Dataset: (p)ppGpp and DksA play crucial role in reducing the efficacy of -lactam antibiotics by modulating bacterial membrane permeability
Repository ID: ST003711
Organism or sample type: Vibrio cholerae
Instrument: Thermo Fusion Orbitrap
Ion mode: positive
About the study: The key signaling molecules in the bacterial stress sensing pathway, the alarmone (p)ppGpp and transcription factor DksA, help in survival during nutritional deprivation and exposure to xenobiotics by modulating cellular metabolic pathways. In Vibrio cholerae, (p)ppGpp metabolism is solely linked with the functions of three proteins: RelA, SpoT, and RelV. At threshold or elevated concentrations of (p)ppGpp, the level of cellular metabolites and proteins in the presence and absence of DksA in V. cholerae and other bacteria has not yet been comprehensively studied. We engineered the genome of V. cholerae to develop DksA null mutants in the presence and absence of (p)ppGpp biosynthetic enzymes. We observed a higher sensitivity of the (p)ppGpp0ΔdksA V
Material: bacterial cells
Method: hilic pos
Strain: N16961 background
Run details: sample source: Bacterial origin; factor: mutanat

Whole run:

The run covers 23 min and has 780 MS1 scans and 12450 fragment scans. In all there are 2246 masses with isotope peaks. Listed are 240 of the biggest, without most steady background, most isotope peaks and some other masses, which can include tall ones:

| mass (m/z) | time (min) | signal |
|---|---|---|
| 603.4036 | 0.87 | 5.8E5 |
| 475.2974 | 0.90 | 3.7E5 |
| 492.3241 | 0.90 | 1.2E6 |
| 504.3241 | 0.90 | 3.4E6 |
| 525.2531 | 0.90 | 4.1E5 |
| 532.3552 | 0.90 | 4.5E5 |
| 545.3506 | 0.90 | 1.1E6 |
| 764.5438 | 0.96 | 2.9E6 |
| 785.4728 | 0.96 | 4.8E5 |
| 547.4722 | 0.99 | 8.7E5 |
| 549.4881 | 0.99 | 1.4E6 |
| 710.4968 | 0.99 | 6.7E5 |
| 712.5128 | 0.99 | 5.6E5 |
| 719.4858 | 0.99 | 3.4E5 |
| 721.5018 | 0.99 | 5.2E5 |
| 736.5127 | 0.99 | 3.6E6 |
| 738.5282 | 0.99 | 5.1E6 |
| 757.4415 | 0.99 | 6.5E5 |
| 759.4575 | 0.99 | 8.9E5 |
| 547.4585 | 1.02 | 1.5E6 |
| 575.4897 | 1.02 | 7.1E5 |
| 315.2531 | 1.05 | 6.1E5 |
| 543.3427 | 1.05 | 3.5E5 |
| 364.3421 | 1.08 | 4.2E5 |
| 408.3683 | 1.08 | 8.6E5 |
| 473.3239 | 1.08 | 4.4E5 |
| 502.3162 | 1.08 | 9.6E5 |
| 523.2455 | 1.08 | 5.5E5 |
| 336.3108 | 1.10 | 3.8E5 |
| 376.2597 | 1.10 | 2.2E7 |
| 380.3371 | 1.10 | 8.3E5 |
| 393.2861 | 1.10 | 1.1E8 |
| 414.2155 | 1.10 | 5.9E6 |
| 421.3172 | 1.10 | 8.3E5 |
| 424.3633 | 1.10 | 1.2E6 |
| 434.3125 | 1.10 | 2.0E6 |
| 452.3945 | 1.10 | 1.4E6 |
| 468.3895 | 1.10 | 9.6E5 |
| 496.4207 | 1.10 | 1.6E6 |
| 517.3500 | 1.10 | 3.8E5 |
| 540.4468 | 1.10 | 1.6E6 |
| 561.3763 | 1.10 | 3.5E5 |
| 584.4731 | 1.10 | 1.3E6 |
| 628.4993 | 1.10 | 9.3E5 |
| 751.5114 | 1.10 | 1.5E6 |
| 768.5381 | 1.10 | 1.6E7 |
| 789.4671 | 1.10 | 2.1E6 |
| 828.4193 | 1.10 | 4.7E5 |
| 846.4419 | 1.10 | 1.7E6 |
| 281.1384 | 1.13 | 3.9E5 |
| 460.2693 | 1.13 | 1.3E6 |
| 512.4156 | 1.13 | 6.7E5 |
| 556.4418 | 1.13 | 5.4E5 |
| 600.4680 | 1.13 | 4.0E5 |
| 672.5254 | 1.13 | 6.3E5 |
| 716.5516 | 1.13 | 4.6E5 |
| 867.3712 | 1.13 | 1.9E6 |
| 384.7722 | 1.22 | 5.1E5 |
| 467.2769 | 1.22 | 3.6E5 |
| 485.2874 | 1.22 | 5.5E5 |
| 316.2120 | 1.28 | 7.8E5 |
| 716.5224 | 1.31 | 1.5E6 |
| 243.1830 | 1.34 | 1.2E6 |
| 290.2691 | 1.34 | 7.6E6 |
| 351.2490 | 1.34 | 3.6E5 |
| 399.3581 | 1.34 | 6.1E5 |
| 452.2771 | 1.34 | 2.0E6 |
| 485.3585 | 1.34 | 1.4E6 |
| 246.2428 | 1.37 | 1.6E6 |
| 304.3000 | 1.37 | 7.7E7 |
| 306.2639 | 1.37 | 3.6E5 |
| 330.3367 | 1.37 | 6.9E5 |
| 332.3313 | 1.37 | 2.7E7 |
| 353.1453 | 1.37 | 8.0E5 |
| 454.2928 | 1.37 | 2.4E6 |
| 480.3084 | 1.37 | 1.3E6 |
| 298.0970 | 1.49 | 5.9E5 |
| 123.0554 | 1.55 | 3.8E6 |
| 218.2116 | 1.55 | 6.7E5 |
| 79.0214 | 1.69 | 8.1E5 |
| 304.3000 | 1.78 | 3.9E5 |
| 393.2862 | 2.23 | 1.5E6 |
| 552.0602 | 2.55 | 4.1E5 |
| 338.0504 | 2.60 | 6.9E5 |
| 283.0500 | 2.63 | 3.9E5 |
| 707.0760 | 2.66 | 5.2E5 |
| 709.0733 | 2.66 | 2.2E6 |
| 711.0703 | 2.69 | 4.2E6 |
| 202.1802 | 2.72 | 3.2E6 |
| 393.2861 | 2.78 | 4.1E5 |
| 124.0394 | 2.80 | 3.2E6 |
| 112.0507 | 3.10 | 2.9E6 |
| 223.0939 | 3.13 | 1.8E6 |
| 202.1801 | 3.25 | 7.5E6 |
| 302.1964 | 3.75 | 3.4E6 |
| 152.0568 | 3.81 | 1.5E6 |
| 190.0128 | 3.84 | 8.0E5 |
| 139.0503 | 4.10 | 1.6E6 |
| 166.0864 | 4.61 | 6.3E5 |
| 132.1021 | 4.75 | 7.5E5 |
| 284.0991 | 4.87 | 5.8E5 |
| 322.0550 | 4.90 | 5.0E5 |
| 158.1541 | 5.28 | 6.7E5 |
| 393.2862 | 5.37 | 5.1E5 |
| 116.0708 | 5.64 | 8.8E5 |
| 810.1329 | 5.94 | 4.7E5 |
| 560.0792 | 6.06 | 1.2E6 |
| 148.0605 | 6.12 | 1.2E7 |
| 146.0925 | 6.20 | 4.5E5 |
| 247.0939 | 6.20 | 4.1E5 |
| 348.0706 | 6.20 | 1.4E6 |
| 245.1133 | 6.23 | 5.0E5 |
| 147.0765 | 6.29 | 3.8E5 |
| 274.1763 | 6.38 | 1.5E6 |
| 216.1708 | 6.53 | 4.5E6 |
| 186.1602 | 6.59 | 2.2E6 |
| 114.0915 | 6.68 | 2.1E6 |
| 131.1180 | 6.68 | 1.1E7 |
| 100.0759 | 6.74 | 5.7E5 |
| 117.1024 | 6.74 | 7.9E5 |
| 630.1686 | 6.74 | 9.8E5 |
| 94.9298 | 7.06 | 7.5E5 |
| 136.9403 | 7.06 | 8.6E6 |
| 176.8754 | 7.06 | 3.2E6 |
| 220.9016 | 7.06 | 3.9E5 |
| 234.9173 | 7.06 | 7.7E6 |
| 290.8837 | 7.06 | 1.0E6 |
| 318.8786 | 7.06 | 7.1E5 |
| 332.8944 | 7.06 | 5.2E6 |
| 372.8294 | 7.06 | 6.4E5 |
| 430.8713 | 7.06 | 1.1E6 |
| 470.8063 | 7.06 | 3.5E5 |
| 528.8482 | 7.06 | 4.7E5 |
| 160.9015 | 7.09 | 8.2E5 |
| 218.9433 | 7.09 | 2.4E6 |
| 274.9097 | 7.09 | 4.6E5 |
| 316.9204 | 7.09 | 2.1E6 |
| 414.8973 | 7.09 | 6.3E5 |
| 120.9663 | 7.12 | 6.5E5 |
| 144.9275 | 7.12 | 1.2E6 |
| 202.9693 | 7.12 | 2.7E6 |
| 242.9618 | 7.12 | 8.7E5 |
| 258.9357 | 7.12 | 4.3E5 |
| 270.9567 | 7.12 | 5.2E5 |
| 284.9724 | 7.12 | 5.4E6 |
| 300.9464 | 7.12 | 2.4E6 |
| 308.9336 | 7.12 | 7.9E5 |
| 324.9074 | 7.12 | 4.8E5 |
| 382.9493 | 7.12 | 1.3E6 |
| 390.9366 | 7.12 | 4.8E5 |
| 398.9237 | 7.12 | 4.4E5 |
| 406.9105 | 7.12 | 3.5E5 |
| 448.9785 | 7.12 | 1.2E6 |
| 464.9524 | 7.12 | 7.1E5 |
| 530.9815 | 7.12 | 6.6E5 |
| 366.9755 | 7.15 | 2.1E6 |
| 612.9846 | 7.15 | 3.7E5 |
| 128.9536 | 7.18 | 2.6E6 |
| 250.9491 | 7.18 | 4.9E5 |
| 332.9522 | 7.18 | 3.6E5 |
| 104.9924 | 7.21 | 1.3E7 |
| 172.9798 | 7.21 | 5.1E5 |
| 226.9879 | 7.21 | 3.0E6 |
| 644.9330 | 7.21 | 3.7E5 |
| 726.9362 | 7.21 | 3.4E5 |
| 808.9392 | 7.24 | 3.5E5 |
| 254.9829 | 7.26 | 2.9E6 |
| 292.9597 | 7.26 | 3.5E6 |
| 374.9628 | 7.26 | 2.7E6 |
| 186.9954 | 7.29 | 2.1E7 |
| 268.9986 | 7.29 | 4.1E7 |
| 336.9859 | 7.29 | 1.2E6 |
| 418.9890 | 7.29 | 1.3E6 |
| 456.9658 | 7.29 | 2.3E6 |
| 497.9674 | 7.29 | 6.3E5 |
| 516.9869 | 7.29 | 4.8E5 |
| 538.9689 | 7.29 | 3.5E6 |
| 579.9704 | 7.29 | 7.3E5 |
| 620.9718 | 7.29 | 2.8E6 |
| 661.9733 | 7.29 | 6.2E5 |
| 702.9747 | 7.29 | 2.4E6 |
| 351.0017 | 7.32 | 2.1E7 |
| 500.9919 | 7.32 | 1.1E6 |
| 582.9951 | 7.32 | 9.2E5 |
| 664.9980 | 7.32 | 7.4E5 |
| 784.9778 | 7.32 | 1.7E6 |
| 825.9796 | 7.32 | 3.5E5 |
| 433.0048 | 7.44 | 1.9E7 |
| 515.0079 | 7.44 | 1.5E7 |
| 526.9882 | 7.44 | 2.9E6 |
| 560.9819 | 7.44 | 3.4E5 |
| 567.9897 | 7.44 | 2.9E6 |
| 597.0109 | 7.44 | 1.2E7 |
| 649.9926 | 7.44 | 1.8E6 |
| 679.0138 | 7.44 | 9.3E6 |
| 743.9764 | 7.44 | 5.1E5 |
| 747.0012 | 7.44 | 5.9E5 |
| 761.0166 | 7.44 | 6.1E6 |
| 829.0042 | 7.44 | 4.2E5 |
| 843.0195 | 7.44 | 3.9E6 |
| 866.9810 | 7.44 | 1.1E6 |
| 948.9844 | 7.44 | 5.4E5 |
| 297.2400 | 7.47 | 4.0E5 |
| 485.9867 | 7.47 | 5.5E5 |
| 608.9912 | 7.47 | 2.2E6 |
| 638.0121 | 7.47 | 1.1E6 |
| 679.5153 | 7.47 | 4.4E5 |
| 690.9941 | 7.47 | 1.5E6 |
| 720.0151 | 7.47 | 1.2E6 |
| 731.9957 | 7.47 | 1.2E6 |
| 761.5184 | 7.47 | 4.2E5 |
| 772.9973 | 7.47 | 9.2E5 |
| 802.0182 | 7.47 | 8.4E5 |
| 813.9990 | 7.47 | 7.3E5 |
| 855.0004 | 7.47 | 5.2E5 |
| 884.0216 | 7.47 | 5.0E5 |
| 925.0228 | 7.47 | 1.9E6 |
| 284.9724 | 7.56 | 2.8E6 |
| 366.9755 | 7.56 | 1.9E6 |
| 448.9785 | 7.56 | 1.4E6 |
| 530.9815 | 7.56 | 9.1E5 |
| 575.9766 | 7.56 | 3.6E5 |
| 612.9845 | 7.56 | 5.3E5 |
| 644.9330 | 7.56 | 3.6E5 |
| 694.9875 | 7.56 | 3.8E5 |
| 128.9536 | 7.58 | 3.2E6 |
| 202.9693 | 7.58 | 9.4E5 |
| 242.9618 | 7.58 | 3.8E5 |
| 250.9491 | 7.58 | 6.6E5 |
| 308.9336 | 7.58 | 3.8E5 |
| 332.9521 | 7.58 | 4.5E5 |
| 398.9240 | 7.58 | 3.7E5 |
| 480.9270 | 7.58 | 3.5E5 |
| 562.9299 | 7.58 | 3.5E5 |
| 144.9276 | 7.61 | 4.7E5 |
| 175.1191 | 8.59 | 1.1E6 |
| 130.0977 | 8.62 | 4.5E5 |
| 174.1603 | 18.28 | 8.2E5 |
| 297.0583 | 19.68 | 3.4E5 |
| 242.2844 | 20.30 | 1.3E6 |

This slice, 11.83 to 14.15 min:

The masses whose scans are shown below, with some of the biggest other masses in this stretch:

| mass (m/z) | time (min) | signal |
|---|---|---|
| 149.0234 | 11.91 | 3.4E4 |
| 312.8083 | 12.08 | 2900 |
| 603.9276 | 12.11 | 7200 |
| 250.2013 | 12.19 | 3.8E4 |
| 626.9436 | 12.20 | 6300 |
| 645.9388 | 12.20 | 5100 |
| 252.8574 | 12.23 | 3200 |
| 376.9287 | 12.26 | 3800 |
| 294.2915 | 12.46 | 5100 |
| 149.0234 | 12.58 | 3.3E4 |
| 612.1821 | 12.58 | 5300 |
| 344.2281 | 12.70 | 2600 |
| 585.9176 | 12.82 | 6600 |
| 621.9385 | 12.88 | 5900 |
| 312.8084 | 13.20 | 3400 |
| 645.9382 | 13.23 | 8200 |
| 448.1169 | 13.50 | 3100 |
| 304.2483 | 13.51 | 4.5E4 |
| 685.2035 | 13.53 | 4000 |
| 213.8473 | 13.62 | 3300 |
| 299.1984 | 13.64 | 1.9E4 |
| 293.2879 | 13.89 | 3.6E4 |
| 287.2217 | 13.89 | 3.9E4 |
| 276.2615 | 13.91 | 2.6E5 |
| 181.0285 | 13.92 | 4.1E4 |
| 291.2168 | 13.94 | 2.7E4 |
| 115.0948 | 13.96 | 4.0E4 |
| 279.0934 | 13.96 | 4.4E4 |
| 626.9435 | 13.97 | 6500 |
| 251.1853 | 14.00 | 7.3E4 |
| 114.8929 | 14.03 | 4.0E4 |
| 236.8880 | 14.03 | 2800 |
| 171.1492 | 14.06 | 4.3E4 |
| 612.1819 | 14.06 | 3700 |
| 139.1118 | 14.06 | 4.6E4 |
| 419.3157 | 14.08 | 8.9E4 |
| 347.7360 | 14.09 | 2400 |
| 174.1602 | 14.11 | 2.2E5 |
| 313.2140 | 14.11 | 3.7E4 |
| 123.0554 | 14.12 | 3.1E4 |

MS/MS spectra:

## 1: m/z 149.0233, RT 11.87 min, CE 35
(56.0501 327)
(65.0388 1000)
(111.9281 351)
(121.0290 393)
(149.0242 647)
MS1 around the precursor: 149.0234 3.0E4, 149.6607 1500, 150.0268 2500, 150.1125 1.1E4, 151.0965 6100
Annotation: Composition C8H5O3+; not identified further. (p = 1.00).
Peak assignments: 65.0388 C5H5+ loss of C3O3; 121.0290 C7H5O2+ loss of CO; 149.0242 C8H5O3+ precursor

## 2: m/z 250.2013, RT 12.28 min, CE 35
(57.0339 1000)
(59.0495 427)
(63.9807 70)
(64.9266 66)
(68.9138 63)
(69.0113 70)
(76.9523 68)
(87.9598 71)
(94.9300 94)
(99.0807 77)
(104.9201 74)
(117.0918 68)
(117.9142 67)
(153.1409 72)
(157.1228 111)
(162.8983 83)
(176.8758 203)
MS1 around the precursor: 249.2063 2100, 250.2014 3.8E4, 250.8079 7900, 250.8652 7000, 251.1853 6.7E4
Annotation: Composition C12H28NO4+; not identified further. This ion alone may not settle the call. (p = 0.97).
Peak assignments: 57.0339 C3H5O+; 59.0495 C3H7O+; 99.0807 C6H11O+; 117.0918 C6H13O2+; 157.1228 C9H17O2+

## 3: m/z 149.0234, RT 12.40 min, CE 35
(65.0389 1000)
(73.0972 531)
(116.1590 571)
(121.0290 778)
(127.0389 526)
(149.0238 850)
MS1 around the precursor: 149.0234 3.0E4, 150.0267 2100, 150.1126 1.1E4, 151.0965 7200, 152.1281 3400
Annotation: Composition C8H5O3+; not identified further. (p = 1.00).
Peak assignments: 65.0389 C5H5+ loss of C3O3; 121.0290 C7H5O2+ loss of CO; 149.0238 C8H5O3+ precursor

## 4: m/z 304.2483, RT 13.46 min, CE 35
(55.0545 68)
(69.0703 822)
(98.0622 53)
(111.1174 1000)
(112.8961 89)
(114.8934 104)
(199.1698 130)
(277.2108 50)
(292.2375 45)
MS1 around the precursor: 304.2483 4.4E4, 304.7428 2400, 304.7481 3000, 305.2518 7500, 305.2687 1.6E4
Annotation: Best structure, with high confidence: 2,2,4-Trimethyl-1,3-pentadienol diisobutyrate, CC(C)C(=O)OCC(C)(C)C(OC(=O)C(C)C)C(C)C (C16H30O4, [M+NH4]+). (p = 0.91). Class: Carboxylic acids and derivatives.
Peak assignments: 55.0545 C4H7+; 69.0703 C5H9+; 111.1174 C8H15+; 199.1698 C12H23O2+
Structure candidates for C16H30O4 [M+NH4]+, most likely first: 2,2,4-Trimethyl-1,3-pentadienol diisobutyrate, CC(C)C(=O)OCC(C)(C)C(OC(=O)C(C)C)C(C)C: 91%; other: 9%

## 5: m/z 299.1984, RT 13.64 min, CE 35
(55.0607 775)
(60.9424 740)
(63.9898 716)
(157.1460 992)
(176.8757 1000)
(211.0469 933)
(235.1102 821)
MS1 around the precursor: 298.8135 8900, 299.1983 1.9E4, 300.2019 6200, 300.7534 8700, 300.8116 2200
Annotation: Composition C15H32KO3+; not identified further. This ion alone may not settle the call. Some main peaks are unassigned, so the spectrum may be mixed.

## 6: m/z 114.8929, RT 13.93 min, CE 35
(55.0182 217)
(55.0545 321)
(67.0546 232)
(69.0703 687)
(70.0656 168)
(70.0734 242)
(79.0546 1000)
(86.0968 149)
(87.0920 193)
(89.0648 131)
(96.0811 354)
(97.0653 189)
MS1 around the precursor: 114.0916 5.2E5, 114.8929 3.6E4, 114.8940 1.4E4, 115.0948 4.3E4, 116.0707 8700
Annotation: Unassigned. The spectrum may be mixed.

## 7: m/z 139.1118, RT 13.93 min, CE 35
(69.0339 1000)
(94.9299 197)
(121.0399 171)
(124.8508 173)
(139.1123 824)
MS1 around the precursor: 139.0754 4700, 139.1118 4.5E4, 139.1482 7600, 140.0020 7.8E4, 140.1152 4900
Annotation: C9H15O+; most likely C9H14O as [M+H]+. No structure assigned. A better scan would help confirm this. (p = 0.82).
Peak assignments: 69.0339 C4H5O+ loss of C5H10; 139.1123 C9H15O+ precursor
Structure candidates for C9H14O [M+H]+, most likely first: Isophorone, CC1=CC(=O)CC(C)(C)C1: 25%; 2-pentylfuran, CCCCCc1ccco1: 8%; other: 67%

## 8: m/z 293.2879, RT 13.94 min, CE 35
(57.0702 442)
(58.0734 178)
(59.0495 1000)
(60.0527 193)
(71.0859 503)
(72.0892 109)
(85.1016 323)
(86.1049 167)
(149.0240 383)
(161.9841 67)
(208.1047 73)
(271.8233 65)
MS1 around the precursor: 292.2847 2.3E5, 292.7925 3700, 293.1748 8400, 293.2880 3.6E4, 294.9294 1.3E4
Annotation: C16H38NO3+; most likely C16H34O3 as [M+NH4]+. No structure assigned. What was isolated is the M+1 isotope of that ion. (p = 0.89)

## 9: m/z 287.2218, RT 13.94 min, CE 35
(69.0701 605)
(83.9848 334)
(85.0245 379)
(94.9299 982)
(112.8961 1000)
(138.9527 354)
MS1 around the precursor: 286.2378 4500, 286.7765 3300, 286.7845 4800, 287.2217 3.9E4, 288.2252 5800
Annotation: Composition C16H31O4+; not identified further. A better scan would help confirm this. Some main peaks are unassigned, so the spectrum may be mixed.

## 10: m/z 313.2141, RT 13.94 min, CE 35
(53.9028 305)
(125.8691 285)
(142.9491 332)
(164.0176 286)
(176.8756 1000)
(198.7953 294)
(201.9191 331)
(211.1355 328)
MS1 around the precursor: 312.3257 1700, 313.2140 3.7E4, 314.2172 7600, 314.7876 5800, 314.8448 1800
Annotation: Composition C16H34KO3+; not identified further. This ion alone may not settle the call. Some main peaks are unassigned, so the spectrum may be mixed.

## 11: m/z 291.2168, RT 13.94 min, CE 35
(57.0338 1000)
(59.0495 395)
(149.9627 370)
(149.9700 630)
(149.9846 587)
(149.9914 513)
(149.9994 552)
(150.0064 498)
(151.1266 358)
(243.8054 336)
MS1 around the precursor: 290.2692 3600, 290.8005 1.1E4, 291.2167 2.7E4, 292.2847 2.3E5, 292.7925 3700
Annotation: Composition C15H31O5+; not identified further. A better scan would help confirm this. Some main peaks are unassigned, so the spectrum may be mixed.

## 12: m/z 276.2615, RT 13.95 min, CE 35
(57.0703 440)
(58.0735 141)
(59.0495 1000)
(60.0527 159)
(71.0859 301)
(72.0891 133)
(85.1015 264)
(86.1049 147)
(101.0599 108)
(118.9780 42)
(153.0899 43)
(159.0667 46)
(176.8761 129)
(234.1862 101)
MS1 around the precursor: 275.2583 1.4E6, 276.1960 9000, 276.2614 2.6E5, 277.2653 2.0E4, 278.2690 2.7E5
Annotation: C16H35O3+; most likely C16H34O3 as [M+H]+. No structure assigned. What was isolated is the M+1 isotope of that ion. (p = 0.92)

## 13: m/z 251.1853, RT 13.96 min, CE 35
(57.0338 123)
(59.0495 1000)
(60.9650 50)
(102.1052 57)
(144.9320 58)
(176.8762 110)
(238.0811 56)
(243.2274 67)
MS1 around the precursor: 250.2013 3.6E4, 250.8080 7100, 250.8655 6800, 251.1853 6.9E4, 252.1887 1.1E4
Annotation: [M+H]+ of C12H26O5; best candidate, uncertain: Tetrapropylene glycol, CC(O)COC(C)COC(C)COC(C)CO. (p = 0.52). Class: Organooxygen compounds.
Peak assignments: 57.0338 C3H5O+; 59.0495 C3H7O+
Structure candidates for C12H26O5 [M+H]+, most likely first: Tetrapropylene glycol, CC(O)COC(C)COC(C)COC(C)CO: 52%; CC(O)COC(C)COCC(C)OCC(C)O: 6%; 1-[2-[2-(2-hydroxypropoxy)propoxy]propoxy]propan-2-ol, CC(O)COCC(C)OCC(C)OCC(C)O: 5%; CC(O)COCC(C)OC(C)COCC(C)O: 5%; 3-[3-[3-(3-hydroxypropoxy)propoxy]propoxy]propan-1-ol, OCCCOCCCOCCCOCCCO: 5%; other: 27%

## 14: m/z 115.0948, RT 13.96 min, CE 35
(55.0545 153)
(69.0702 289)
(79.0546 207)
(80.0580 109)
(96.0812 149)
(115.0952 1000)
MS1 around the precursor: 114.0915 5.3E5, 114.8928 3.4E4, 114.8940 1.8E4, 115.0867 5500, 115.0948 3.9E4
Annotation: [M+H]+ of C6H11NO; best candidate, uncertain: Caprolactam, OC1=NCCCCC1. What was isolated is the M+1 isotope of that ion. (p = 0.68) The spectrum may be mixed.

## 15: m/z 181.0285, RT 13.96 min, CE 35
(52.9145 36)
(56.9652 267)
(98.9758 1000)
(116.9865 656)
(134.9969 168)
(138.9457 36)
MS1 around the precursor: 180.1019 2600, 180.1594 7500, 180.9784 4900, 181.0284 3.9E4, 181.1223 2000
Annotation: Reads as inorganic or metal-containing ion. (p = 0.80)

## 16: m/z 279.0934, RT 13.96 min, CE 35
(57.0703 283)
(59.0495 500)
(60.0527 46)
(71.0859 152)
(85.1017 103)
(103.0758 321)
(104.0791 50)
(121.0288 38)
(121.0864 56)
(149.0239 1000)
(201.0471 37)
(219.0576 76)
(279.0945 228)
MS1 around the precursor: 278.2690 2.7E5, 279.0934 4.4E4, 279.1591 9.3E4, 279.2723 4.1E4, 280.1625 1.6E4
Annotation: Ion formula probably C18H16OP+. Some main peaks are unassigned, so the spectrum may be mixed. The spectrum may be mixed.

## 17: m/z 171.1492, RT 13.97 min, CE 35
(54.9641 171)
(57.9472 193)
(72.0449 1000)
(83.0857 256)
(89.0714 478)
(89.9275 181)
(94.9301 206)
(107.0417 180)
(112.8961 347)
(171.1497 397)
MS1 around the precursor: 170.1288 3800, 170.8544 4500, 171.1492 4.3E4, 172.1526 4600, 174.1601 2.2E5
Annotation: C9H19N2O+; most likely C9H18N2O as [M+H]+. No structure assigned. (p = 0.87).
Peak assignments: 72.0449 C3H6NO+ loss of C6H13N; 83.0857 C6H11+ loss of C3H8N2O; 89.0714 C3H9N2O+ loss of C6H10; 171.1497 C9H19N2O+ precursor
Structure candidates for C9H18N2O [M+H]+, most likely first: 3-Cyclohexyl-1,1-dimethylurea, CN(C)C(=O)NC1CCCCC1: 48%; other: 52%

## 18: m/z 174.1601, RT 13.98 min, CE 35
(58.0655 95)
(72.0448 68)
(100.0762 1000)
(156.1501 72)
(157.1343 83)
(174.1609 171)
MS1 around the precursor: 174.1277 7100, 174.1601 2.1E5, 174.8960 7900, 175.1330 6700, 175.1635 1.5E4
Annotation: [M+H]+ of C8H19N3O; best candidate, uncertain: N-[3-(3-aminopropylamino)propyl]acetamide, CC(=O)NCCCNCCCN. (p = 0.52). Class: Carboxylic acids and derivatives.
Peak assignments: 58.0655 C3H8N+; 72.0448 C3H6NO+; 100.0762 C5H10NO+ loss of C3H10N2; 156.1501 C8H18N3+ loss of H2O; 157.1343 C8H17N2O+ loss of NH3; 174.1609 C8H20N3O+ precursor
Structure candidates for C8H19N3O [M+H]+, most likely first: N-[3-(3-aminopropylamino)propyl]acetamide, CC(=O)NCCCNCCCN: 52%; other: 48%

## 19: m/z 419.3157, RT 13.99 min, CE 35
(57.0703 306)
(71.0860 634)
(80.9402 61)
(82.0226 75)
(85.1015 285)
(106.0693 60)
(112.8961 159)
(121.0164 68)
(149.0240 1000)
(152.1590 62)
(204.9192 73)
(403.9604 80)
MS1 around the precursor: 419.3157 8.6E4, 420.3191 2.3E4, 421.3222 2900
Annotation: Formula candidates: C26H43O4+, score 0.80. Assuming C26H43O4+: peaks explained: 149.0240 C8H5O3+, 85.1015 C6H13+, 71.0860 C5H11+, 57.0703 C4H9+. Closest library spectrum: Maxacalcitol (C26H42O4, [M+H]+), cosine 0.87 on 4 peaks; too weak to name it.

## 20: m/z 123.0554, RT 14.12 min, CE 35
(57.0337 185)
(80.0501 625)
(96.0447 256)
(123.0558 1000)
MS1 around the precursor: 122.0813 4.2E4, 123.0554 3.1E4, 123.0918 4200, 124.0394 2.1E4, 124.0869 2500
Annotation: C6H7N2O+; most likely C6H6N2O as [M+H]+. No structure assigned. (p = 0.93).
Peak assignments: 57.0337 C3H5O+ loss of C3H2N2; 80.0501 C5H6N+ loss of HNCO; 96.0447 C5H6NO+ loss of HCN; 123.0558 C6H7N2O+ precursor
Structure candidates for C6H6N2O [M+H]+, most likely first: Nicotinamide, NC(=O)c1cccnc1: 49%; Isonicotinamide, NC(=O)c1ccncc1: 24%; 4H-pyrrolo[1,2-e][1,2,5]oxadiazine, C1=NOc2cccn2C1: 3%; other: 24%

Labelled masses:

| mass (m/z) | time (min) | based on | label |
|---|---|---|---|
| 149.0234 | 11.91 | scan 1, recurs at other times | C8H5O3+ (perhaps background, or a peak's tail) |
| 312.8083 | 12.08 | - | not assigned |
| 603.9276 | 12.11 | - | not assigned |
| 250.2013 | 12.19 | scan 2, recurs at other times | probably C12H28NO4+ (perhaps background, or a peak's tail) |
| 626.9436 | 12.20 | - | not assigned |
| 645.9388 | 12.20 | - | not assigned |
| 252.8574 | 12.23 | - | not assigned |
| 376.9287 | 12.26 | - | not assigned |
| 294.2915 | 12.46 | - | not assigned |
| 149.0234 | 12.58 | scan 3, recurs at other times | C8H5O3+ (perhaps background, or a peak's tail) |
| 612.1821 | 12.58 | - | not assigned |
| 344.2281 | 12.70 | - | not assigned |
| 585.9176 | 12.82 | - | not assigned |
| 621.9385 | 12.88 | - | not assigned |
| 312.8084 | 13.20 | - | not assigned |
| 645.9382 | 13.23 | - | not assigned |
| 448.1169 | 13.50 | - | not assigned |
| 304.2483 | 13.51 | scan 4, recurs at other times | 2,2,4-Trimethyl-1,3-pentadienol diisobutyrate, C16H30O4 [M+NH4]+, usually a lab contaminant (perhaps background, or a peak's tail) |
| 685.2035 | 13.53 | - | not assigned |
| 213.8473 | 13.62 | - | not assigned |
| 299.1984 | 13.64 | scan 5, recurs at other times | probably C15H32KO3+ (the spectrum may be mixed) (perhaps background, or a peak's tail) |
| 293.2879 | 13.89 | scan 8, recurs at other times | perhaps an isotope peak of C16H38NO3+ (perhaps background, or a peak's tail) |
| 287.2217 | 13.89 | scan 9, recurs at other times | probably C16H31O4+ (the spectrum may be mixed) (perhaps background, or a peak's tail) |
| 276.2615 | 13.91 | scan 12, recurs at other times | perhaps an isotope peak of C16H35O3+ (perhaps background, or a peak's tail) |
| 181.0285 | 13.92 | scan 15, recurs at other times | probably an inorganic or metal-containing ion (perhaps background, or a peak's tail) |
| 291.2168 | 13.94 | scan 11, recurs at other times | probably C15H31O5+ (the spectrum may be mixed) (perhaps background, or a peak's tail) |
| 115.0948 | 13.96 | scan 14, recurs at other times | perhaps an isotope peak of C6H12NO+ (perhaps background, or a peak's tail) |
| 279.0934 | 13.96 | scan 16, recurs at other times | tentatively C18H16OP+ (the spectrum may be mixed) (perhaps background, or a peak's tail) |
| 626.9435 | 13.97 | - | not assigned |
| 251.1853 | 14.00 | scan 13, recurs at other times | tentatively Tetrapropylene glycol, C12H26O5 [M+H]+, usually a lab contaminant (perhaps background, or a peak's tail) |
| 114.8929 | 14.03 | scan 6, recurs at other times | not assigned (perhaps background, or a peak's tail) |
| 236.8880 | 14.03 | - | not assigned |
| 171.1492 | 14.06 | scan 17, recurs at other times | probably C9H18N2O [M+H]+ (perhaps background, or a peak's tail) |
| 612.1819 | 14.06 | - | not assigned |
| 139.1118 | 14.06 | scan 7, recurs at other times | probably C9H14O [M+H]+ (perhaps background, or a peak's tail) |
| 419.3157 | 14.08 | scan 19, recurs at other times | not assigned (perhaps background, or a peak's tail) |
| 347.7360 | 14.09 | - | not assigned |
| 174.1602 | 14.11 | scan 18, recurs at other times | tentatively N-[3-(3-aminopropylamino)propyl]acetamide, C8H19N3O [M+H]+ (perhaps background, or a peak's tail) |
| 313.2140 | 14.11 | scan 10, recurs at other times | probably C16H34KO3+ (the spectrum may be mixed) (perhaps background, or a peak's tail) |
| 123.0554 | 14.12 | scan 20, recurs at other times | probably C6H6N2O [M+H]+ (perhaps background, or a peak's tail) |